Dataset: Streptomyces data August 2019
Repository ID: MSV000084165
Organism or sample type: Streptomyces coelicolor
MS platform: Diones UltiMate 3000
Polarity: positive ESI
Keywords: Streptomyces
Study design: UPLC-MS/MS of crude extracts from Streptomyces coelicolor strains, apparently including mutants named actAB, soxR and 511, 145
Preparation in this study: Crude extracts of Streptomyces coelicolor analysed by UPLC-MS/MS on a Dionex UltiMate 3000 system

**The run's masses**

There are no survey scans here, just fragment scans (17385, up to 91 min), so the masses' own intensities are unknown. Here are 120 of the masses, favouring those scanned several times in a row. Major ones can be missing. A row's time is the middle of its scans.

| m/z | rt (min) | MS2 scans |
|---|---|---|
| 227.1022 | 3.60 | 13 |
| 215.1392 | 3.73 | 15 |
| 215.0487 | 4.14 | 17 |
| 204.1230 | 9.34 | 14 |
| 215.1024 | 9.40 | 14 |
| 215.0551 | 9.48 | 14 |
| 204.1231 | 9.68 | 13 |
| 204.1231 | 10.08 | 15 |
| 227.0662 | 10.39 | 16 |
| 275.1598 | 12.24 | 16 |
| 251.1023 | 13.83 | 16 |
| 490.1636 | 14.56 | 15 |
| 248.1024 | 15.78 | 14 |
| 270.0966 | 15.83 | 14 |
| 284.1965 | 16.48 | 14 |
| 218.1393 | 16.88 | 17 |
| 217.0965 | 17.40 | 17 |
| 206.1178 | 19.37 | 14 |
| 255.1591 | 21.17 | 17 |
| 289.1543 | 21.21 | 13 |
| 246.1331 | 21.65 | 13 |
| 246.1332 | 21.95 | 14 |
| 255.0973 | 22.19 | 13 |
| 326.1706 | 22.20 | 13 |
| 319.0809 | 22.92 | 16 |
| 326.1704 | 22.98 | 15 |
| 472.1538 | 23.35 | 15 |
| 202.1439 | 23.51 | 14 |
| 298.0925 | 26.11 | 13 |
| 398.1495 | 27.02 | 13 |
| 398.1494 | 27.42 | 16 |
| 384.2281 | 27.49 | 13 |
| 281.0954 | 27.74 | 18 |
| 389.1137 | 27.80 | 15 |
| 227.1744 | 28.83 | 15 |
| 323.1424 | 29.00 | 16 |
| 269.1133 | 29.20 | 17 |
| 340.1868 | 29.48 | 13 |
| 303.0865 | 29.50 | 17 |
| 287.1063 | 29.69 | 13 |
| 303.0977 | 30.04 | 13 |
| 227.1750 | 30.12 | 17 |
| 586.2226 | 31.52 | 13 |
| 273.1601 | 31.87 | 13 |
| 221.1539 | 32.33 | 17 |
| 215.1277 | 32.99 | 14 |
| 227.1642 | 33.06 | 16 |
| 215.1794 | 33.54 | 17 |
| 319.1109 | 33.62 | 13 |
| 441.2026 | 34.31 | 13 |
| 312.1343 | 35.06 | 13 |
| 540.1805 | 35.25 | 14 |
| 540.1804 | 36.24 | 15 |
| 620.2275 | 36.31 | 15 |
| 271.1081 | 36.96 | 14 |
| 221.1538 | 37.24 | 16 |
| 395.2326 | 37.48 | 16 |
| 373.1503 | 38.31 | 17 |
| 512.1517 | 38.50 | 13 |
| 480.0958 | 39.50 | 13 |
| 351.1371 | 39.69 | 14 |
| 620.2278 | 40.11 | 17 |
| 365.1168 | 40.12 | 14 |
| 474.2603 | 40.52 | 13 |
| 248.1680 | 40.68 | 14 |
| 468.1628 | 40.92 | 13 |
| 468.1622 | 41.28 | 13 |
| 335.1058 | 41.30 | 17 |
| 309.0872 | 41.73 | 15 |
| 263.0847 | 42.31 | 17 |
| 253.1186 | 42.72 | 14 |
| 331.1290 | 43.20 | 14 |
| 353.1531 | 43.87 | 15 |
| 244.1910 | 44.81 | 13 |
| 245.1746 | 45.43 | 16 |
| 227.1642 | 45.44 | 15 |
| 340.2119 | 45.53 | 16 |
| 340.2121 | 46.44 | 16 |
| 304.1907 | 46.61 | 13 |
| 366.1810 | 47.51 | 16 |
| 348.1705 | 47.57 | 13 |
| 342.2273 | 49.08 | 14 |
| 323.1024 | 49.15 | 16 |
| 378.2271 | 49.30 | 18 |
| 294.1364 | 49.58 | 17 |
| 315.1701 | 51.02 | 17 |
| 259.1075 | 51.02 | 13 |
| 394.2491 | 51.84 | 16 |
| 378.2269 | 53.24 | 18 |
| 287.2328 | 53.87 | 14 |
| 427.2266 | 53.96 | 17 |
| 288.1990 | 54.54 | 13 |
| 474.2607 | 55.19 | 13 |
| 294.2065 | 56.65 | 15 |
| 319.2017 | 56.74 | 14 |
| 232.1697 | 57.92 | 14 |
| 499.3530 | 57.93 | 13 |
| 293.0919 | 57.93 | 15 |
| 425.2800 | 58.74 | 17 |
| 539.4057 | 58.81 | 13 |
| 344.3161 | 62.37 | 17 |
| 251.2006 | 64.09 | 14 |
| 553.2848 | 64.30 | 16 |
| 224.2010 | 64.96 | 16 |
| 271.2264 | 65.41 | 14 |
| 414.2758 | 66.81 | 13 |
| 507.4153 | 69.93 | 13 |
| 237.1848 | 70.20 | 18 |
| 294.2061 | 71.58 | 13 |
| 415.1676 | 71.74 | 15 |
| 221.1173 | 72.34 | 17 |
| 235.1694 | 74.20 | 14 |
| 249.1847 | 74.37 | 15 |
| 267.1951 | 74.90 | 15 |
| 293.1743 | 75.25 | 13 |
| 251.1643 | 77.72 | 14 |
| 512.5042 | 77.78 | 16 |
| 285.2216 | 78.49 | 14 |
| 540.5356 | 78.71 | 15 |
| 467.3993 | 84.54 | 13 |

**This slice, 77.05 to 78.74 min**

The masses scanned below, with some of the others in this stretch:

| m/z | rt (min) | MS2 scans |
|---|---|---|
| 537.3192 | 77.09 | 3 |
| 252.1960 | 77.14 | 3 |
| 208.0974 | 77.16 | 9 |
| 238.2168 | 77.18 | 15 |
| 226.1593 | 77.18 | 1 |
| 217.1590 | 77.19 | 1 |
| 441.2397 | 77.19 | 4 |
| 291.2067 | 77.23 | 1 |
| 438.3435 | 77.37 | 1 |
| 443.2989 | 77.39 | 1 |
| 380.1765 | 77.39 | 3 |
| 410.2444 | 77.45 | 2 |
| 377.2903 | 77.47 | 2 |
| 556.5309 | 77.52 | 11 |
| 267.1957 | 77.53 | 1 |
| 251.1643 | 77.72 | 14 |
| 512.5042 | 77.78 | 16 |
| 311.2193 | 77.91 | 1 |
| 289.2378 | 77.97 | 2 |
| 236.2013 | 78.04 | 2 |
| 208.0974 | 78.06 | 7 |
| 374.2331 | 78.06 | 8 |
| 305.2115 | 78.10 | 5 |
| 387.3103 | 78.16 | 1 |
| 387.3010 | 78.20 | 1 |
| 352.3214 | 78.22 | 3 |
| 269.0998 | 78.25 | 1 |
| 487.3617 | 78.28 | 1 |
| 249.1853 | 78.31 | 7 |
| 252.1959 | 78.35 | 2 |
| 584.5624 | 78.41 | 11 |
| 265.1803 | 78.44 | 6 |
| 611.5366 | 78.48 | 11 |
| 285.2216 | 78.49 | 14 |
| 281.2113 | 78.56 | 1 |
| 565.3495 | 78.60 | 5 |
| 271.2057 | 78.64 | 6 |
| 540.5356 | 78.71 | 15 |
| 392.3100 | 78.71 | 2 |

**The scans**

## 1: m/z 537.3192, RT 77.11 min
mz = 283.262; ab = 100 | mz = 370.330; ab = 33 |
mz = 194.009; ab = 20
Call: C29H49N2O3S2+; most likely C29H48N2O3S2 as [M+H]+. No structure assigned. Confidence 0.72.
Peak assignments:
- 370.330 C22H44NO3+
- 283.262 C18H35O2+
- 194.009 C9H8NS2+
Structure candidates for C29H48N2O3S2 [M+H]+, most likely first:
- CCCCCCCCCCCCCCCC(=O)OCCN(CCO)CCSc1nc2ccccc2s1 (in silico): 0.23
- not listed: 0.77

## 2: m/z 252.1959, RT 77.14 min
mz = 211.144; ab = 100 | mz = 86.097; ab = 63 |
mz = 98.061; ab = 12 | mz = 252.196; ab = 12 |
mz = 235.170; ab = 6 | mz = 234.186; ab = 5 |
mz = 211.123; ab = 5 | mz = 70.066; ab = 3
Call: Best ion formula, uncertain: C15H26NO2+. This scan alone may not settle the call. Some main peaks are unassigned, so the spectrum may be mixed.

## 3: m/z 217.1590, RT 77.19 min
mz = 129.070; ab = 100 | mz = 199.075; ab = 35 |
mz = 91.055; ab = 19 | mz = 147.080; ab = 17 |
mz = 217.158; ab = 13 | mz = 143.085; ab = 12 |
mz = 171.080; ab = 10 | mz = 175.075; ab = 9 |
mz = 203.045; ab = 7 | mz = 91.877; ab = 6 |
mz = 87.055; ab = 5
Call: Tentatively alpha-hexylcinnamaldehyde, CCCCCCC(C=O)=Cc1ccccc1 or a related isomer (C15H20O, [M+H]+). Confidence 0.52. Class: Cinnamaldehydes.
Peak assignments:
- 217.158 C15H21O+ (precursor)
- 147.080 C10H11O+
- 143.085 C11H11+
- 129.070 C10H9+
- 91.055 C7H7+
Structure candidates for C15H20O [M+H]+, most likely first:
- alpha-hexylcinnamaldehyde, CCCCCCC(C=O)=Cc1ccccc1: 0.42
- not listed: 0.58

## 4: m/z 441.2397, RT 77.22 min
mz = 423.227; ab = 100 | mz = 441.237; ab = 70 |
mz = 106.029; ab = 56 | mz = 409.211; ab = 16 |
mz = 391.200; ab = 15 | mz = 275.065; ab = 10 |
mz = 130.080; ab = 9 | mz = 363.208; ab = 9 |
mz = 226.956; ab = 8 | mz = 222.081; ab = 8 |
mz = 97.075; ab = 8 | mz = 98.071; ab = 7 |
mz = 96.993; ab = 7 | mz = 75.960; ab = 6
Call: Best ion formula, uncertain: C25H33N2O5+. Confidence 0.85.
Peak assignments:
- 441.237 C25H33N2O5+ (precursor)
- 423.227 C25H31N2O4+
- 409.211 C24H29N2O4+
- 391.200 C24H27N2O3+
- 363.208 C23H27N2O2+
- 275.065 C13H11N2O5+
- 106.029 C6H4NO+
- 97.075 C5H9N2+
- 96.993 C4HO3+

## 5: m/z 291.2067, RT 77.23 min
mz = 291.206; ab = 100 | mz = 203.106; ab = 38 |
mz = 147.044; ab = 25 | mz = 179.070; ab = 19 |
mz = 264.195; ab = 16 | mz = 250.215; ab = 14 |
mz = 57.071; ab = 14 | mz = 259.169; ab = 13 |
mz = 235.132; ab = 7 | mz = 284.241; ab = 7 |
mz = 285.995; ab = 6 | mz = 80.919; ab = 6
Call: Losses from the precursor: HCN to 264.195. Small ions: 57.071 C4H9+.

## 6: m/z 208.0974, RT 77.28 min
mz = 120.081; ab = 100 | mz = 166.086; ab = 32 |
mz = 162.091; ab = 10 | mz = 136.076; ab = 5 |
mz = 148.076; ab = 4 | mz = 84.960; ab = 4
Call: Likely N-acetylphenylalanine, CC(=O)NC(Cc1ccccc1)C(=O)O or a close isomer (C11H13NO3, [M+H]+). Confidence 0.75.
Peak assignments:
- 166.086 C9H12NO2+
- 162.091 C10H12NO+
- 136.076 C8H10NO+
- 120.081 C8H10N+
Structure candidates for C11H13NO3 [M+H]+, most likely first:
- N-acetylphenylalanine, CC(=O)NC(Cc1ccccc1)C(=O)O: 0.46
- not listed: 0.54

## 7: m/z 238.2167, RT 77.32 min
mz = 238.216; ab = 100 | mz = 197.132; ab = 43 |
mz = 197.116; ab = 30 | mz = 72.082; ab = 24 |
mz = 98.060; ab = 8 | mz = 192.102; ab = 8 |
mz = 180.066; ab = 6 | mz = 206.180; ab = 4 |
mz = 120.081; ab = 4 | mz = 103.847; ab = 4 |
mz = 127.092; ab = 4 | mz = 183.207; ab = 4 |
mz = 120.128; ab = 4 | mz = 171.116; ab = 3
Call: Best ion formula, uncertain: C15H28NO+.

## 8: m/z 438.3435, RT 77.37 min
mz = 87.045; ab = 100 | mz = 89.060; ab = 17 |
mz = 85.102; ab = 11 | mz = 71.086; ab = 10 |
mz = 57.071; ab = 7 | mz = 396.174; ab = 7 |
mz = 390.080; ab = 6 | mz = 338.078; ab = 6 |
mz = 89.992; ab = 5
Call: Tentatively CCCCCCCCCCOCCOCCOCCOCCOCCOC(C)=O or a related isomer (C22H44O7, [M+NH4]+). Confidence 0.67.
Peak assignments:
- 89.060 C4H9O2+
- 87.045 C4H7O2+
- 85.102 C6H13+
- 71.086 C5H11+
- 57.071 C4H9+

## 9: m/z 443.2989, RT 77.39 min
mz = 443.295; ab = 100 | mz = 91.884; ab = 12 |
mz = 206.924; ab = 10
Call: Appears at about the same time as scan 8, and the two masses fit one molecule, C22H44O7, as [M+NH4]+ there and [M+Na]+ here. That would make the ion C22H44NaO7+.

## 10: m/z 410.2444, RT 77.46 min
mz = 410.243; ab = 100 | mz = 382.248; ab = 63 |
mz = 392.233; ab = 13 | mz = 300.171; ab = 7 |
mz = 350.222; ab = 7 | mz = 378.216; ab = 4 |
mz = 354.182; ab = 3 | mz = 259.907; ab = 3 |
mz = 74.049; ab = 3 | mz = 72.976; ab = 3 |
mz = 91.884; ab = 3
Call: Losses from the precursor: H2O to 392.233, CO to 382.248, C2H4O2 to 350.222. Tentative formulas, best first: C24H32N3O3+, score 0.74. If right, neutral C24H31N3O3, [M+H]+. Under C24H32N3O3+: fragments: 392.233 C24H30N3O2+, 382.248 C23H32N3O2+, 378.216 C23H28N3O2+, 354.182 C20H24N3O3+, 350.222 C22H28N3O+, 300.171 C17H22N3O2+.

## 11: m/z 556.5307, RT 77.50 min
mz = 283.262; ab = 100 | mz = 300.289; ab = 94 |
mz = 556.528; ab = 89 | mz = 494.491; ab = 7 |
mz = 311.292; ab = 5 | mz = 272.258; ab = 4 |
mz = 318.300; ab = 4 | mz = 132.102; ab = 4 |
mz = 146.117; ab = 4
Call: Best ion formula, uncertain: C34H70NO4+. Confidence 0.73.
Peak assignments:
- 556.528 C34H70NO4+ (precursor)
- 494.491 C32H64NO2+
- 318.300 C18H40NO3+
- 311.292 C20H39O2+
- 300.289 C18H38NO2+
- 283.262 C18H35O2+
- 272.258 C16H34NO2+
- 132.102 C6H14NO2+

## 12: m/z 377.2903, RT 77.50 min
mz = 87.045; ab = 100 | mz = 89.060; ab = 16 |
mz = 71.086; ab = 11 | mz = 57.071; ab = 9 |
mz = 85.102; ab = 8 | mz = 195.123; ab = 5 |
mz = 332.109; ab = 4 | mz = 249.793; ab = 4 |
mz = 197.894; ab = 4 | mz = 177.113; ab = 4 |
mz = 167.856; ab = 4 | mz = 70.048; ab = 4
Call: C20H41O6+; most likely C20H40O6 as [M+H]+. No structure assigned. Confidence 0.96.
Peak assignments:
- 195.123 C8H19O5+
- 89.060 C4H9O2+
- 87.045 C4H7O2+
- 85.102 C6H13+
- 71.086 C5H11+
- 57.071 C4H9+
Structure candidates for C20H40O6 [M+H]+, most likely first:
- 2-[2-[2-(2-decoxyethoxy)ethoxy]ethoxy]ethyl acetate, CCCCCCCCCCOCCOCCOCCOCCOC(C)=O: 0.33
- not listed: 0.67

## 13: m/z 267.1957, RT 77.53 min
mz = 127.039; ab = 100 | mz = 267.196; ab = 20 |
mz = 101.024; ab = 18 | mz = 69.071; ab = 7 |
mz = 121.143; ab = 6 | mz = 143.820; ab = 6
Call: Best ion formula, uncertain: C16H27O3+. Confidence 0.64.
Peak assignments:
- 267.196 C16H27O3+ (precursor)
- 127.039 C6H7O3+
- 101.024 C4H5O3+
- 69.071 C5H9+

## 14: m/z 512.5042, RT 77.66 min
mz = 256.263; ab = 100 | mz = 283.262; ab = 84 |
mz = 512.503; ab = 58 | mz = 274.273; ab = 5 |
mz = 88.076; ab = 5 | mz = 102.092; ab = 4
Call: Ion formula C32H66NO3+; adduct and structure open. Confidence 0.99.
Peak assignments:
- 512.503 C32H66NO3+ (precursor)
- 283.262 C18H35O2+
- 274.273 C16H36NO2+
- 256.263 C16H34NO+
- 102.092 C5H12NO+
- 88.076 C4H10NO+

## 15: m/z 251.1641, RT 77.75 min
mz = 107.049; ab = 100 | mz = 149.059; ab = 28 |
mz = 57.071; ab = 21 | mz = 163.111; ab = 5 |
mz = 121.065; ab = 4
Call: C15H23O3+; most likely C15H22O3 as [M+H]+. No structure assigned. Confidence 1.00.
Peak assignments:
- 163.111 C11H15O+
- 149.059 C9H9O2+
- 121.065 C8H9O+
- 107.049 C7H7O+
- 57.071 C4H9+
Structure candidates for C15H22O3 [M+H]+, most likely first:
- ethyl 3-(3-tert-butyl-4-hydroxyphenyl)propanoate, CCOC(=O)CCc1ccc(O)c(C(C)(C)C)c1 (in silico): 0.16
- not listed: 0.84

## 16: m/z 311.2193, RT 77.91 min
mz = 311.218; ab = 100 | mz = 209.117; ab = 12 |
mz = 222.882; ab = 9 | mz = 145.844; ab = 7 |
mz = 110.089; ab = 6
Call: Ion formula C16H32NaO4+; adduct and structure open. This ion alone may not settle the call.

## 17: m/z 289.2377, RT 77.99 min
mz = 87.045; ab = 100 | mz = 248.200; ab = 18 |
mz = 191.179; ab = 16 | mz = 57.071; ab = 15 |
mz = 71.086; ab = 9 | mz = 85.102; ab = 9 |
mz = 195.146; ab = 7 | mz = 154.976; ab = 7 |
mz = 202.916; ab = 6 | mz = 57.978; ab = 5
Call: C16H33O4+; most likely C16H32O4 as [M+H]+. No structure assigned. Confidence 0.98.
Peak assignments:
- 191.179 C14H23+
- 87.045 C4H7O2+
- 85.102 C6H13+
- 71.086 C5H11+
- 57.071 C4H9+
Structure candidates for C16H32O4 [M+H]+, most likely first:
- 2-(2-decoxyethoxy)ethyl acetate, CCCCCCCCCCOCCOCCOC(C)=O: 0.21
- not listed: 0.79

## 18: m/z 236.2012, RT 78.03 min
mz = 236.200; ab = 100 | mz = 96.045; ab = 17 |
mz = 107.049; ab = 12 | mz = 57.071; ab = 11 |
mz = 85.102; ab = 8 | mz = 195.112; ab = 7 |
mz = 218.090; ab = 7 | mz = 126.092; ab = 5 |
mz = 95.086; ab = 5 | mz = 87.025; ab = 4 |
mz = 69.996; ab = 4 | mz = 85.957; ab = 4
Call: Best ion formula, uncertain: C15H26NO+. Confidence 0.83.
Peak assignments:
- 236.200 C15H26NO+ (precursor)
- 126.092 C7H12NO+
- 107.049 C7H7O+
- 96.045 C5H6NO+
- 95.086 C7H11+
- 85.102 C6H13+
- 57.071 C4H9+

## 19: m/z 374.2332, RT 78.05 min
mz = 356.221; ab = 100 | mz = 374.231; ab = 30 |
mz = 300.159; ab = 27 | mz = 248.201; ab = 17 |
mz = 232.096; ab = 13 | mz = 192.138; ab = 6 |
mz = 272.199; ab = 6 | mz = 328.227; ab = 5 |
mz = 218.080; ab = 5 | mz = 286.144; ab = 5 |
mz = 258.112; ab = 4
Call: C22H32NO4+; most likely C22H31NO4 as [M+H]+. No structure assigned. Confidence 0.98.
Peak assignments:
- 374.231 C22H32NO4+ (precursor)
- 356.221 C22H30NO3+
- 328.227 C21H30NO2+
- 300.159 C18H22NO3+
- 286.144 C17H20NO3+
- 272.199 C18H26NO+
- 258.112 C15H16NO3+
- 248.201 C16H26NO+
- 232.096 C13H14NO3+
- 218.080 C12H12NO3+
- 192.138 C12H18NO+

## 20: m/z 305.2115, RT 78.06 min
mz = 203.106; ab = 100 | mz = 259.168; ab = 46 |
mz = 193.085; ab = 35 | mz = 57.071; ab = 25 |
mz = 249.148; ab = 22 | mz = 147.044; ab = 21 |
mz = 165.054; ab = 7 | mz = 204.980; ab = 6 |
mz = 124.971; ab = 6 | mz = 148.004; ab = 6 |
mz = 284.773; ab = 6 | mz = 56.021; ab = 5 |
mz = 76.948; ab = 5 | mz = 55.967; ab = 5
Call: C19H29O3+; most likely C19H28O3 as [M+H]+. No structure assigned. Confidence 0.98. Class: Cinnamic acids and derivatives.
Peak assignments:
- 259.168 C17H23O2+
- 249.148 C15H21O3+
- 203.106 C13H15O2+
- 193.085 C11H13O3+
- 165.054 C9H9O3+
- 147.044 C9H7O2+
- 57.071 C4H9+
Structure candidates for C19H28O3 [M+H]+, most likely first:
- ethyl (E)-3-(3,5-ditert-butyl-4-hydroxyphenyl)prop-2-enoate, CCOC(=O)C=Cc1cc(C(C)(C)C)c(O)c(C(C)(C)C)c1: 0.28
- not listed: 0.72

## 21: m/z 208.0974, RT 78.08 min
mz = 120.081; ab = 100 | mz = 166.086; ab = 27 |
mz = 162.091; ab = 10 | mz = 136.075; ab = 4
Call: Likely N-acetylphenylalanine, CC(=O)NC(Cc1ccccc1)C(=O)O or a close isomer (C11H13NO3, [M+H]+). Confidence 0.75.
Peak assignments:
- 166.086 C9H12NO2+
- 162.091 C10H12NO+
- 120.081 C8H10N+
Structure candidates for C11H13NO3 [M+H]+, most likely first:
- N-acetylphenylalanine, CC(=O)NC(Cc1ccccc1)C(=O)O: 0.46
- not listed: 0.54

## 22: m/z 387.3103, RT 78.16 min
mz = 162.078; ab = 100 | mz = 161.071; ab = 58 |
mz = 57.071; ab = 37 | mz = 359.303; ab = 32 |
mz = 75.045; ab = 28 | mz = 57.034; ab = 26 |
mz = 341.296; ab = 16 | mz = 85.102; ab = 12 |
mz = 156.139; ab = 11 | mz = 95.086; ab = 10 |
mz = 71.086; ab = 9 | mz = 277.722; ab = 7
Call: Small ions: 95.086 C7H11+, 85.102 C6H13+, 75.045 C3H7O2+, 71.086 C5H11+, 57.071 C4H9+, 57.034 C3H5O+.

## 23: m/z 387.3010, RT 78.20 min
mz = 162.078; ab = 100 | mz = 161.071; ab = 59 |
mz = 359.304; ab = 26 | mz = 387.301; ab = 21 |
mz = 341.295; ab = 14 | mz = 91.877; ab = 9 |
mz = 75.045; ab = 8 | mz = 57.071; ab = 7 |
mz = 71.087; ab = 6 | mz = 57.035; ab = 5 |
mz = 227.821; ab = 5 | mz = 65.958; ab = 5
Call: Level 4: C24H38N2O2 | [M+H]+.
Peak assignments:
- 387.301 C24H39N2O2+ (precursor)
- 359.304 C23H39N2O+
- 341.295 C23H37N2+
- 161.071 C9H9N2O+
- 75.045 C3H7O2+
- 71.087 C5H11+
- 57.071 C4H9+
- 57.035 C3H5O+

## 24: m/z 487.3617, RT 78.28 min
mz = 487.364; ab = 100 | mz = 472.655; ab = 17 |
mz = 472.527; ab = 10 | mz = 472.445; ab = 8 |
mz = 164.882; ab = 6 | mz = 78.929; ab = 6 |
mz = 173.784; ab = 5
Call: Ion formula C25H52NaO7+; adduct and structure open. This ion alone may not settle the call.

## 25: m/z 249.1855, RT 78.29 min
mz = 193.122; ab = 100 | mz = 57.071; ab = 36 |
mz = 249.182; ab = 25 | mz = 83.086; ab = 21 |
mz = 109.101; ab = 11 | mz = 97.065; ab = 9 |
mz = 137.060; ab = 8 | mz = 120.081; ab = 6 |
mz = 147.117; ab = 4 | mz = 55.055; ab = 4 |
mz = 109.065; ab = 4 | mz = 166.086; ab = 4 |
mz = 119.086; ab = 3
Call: C16H25O2+; most likely C16H24O2 as [M+H]+. No structure assigned. Confidence 0.94.
Peak assignments:
- 249.182 C16H25O2+ (precursor)
- 193.122 C12H17O2+
- 147.117 C11H15+
- 137.060 C8H9O2+
- 109.101 C8H13+
- 97.065 C6H9O+
- 83.086 C6H11+
- 57.071 C4H9+

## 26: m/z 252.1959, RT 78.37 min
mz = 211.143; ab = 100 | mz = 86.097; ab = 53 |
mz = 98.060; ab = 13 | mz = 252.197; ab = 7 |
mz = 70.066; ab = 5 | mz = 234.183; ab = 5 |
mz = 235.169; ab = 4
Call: Ion formula C15H26NO2+; adduct and structure open. Some main peaks are unassigned, so the spectrum may be mixed.

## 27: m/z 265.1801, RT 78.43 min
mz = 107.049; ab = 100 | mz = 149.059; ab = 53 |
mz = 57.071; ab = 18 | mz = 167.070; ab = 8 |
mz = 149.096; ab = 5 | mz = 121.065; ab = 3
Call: C16H25O3+; most likely C16H24O3 as [M+H]+. No structure assigned. Confidence 0.98.
Peak assignments:
- 167.070 C9H11O3+
- 149.096 C10H13O+
- 149.059 C9H9O2+
- 107.049 C7H7O+
- 57.071 C4H9+
Structure candidates for C16H24O3 [M+H]+, most likely first:
- CCCCCCCOC(=O)CCc1ccc(O)cc1 (in silico): 0.07
- propyl 3-(3-tert-butyl-4-hydroxyphenyl)propanoate, CCCOC(=O)CCc1ccc(O)c(C(C)(C)C)c1: 0.04
- not listed: 0.89

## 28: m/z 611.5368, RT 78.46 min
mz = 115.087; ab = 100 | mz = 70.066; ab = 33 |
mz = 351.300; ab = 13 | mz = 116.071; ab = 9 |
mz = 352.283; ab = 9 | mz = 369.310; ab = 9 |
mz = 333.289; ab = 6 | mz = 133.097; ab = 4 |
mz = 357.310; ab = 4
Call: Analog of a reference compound (CCCCCCCCCCCCCCC(=O)OC(CCCCCCC)CCCCCCC(=O)NC(CCCN)C(=O)O); mass difference +14.0157, +CH2. So [M+H]+ of C36H70N2O5. Suggests one more CH2 (methylated form or homolog). The scaffold is a hypothesis.
Peak assignments:
- 369.310 C21H41N2O3+
- 357.310 C20H41N2O3+
- 352.283 C21H38NO3+
- 351.300 C21H39N2O2+
- 333.289 C21H37N2O+
- 133.097 C5H13N2O2+
- 116.071 C5H10NO2+
- 115.087 C5H11N2O+
- 70.066 C4H8N+

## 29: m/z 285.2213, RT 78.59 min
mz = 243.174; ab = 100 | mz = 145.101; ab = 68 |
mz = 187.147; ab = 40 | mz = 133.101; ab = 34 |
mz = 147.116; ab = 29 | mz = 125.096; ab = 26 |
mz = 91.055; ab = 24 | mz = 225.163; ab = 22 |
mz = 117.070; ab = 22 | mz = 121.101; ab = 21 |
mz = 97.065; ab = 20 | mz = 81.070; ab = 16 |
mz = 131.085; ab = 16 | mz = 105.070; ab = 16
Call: Ion formula C20H29O+; adduct and structure open. Confidence 0.99.
Peak assignments:
- 243.174 C17H23O+
- 225.163 C17H21+
- 187.147 C14H19+
- 147.116 C11H15+
- 145.101 C11H13+
- 133.101 C10H13+
- 131.085 C10H11+
- 125.096 C8H13O+
- 121.101 C9H13+
- 117.070 C9H9+
- 105.070 C8H9+
- 97.065 C6H9O+
- 91.055 C7H7+
- 81.070 C6H9+

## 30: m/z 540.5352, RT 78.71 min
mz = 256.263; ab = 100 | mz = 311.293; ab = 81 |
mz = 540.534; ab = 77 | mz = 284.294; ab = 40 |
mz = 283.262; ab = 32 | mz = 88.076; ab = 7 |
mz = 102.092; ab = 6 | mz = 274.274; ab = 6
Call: Ion formula C34H70NO3+; adduct and structure open. Confidence 0.99.
Peak assignments:
- 540.534 C34H70NO3+ (precursor)
- 311.293 C20H39O2+
- 284.294 C18H38NO+
- 283.262 C18H35O2+
- 274.274 C16H36NO2+
- 256.263 C16H34NO+
- 102.092 C5H12NO+
- 88.076 C4H10NO+

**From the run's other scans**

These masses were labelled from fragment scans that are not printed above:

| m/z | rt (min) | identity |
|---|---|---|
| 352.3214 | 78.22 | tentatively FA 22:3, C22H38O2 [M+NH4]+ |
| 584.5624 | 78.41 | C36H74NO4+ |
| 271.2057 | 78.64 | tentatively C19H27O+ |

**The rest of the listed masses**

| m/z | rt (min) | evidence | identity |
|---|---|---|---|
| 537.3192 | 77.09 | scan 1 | probably C29H48N2O3S2 [M+H]+ |
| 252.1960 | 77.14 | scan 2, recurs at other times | tentatively C15H26NO2+ (the spectrum may be mixed) (perhaps background, or a peak's tail) |
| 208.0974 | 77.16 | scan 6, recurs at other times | likely N-acetylphenylalanine or an isomer, C11H13NO3 [M+H]+ (perhaps background, or a peak's tail) |
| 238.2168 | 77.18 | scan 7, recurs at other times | tentatively C15H28NO+ (perhaps background, or a peak's tail) |
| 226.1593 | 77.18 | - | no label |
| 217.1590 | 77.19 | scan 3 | tentatively alpha-hexylcinnamaldehyde or an isomer, C15H20O [M+H]+ |
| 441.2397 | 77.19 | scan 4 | tentatively C25H33N2O5+ |
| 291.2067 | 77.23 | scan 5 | no label |
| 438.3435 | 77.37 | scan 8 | tentatively CCCCCCCCCCOCCOCCOCCOCCOCCOC(C)=O or an isomer, C22H44O7 [M+NH4]+, usually a lab contaminant |
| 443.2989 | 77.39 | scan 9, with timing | probably [M+Na]+ of the molecule that gives 438.3435 (tentatively CCCCCCCCCCOCCOCCOCCOCCOCCOC(C)=O or an isomer), usually a lab contaminant |
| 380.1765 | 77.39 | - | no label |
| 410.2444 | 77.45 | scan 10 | no label |
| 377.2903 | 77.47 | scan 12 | probably C20H40O6 [M+H]+ |
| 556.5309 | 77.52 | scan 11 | tentatively C34H70NO4+ |
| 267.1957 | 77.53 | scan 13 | tentatively C16H27O3+ |
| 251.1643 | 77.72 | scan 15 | probably C15H22O3 [M+H]+ |
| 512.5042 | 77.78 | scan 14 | C32H66NO3+ |
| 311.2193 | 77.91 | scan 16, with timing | probably [M+Na]+ of the molecule that gives 289.2378 (C16H32O4) |
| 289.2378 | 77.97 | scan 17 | probably C16H32O4 [M+H]+ |
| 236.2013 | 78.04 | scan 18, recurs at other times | tentatively C15H26NO+ (perhaps background, or a peak's tail) |
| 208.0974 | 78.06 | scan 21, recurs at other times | likely N-acetylphenylalanine or an isomer, C11H13NO3 [M+H]+ (perhaps background, or a peak's tail) |
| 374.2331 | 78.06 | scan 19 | probably C22H31NO4 [M+H]+ |
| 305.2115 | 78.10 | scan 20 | probably C19H28O3 [M+H]+ |
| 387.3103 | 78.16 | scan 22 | no label |
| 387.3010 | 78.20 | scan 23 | probably C24H38N2O2 [M+H]+ |
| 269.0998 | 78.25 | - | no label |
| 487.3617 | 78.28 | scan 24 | probably C25H52NaO7+ |
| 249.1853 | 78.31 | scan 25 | probably C16H24O2 [M+H]+ |
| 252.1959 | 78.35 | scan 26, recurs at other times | probably C15H26NO2+ (the spectrum may be mixed) (perhaps background, or a peak's tail) |
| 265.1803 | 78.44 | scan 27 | probably C16H24O3 [M+H]+ |
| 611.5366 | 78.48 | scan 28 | probably C36H70N2O5 [M+H]+ |
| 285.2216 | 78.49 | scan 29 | C20H29O+ |
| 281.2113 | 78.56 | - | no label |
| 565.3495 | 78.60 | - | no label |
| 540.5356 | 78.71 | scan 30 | C34H70NO3+ |
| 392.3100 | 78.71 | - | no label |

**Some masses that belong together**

- At 77.37 min, 2 masses probably come from one molecule, tentatively CCCCCCCCCCOCCOCCOCCOCCOCCOC(C)=O or an isomer (C22H44O7), usually a lab contaminant: 438.3435 [M+NH4]+ and 443.2989 [M+Na]+.
- At 77.97 min, 2 masses probably come from one molecule, C16H32O4: 289.2378 [M+H]+ and 311.2193 [M+Na]+.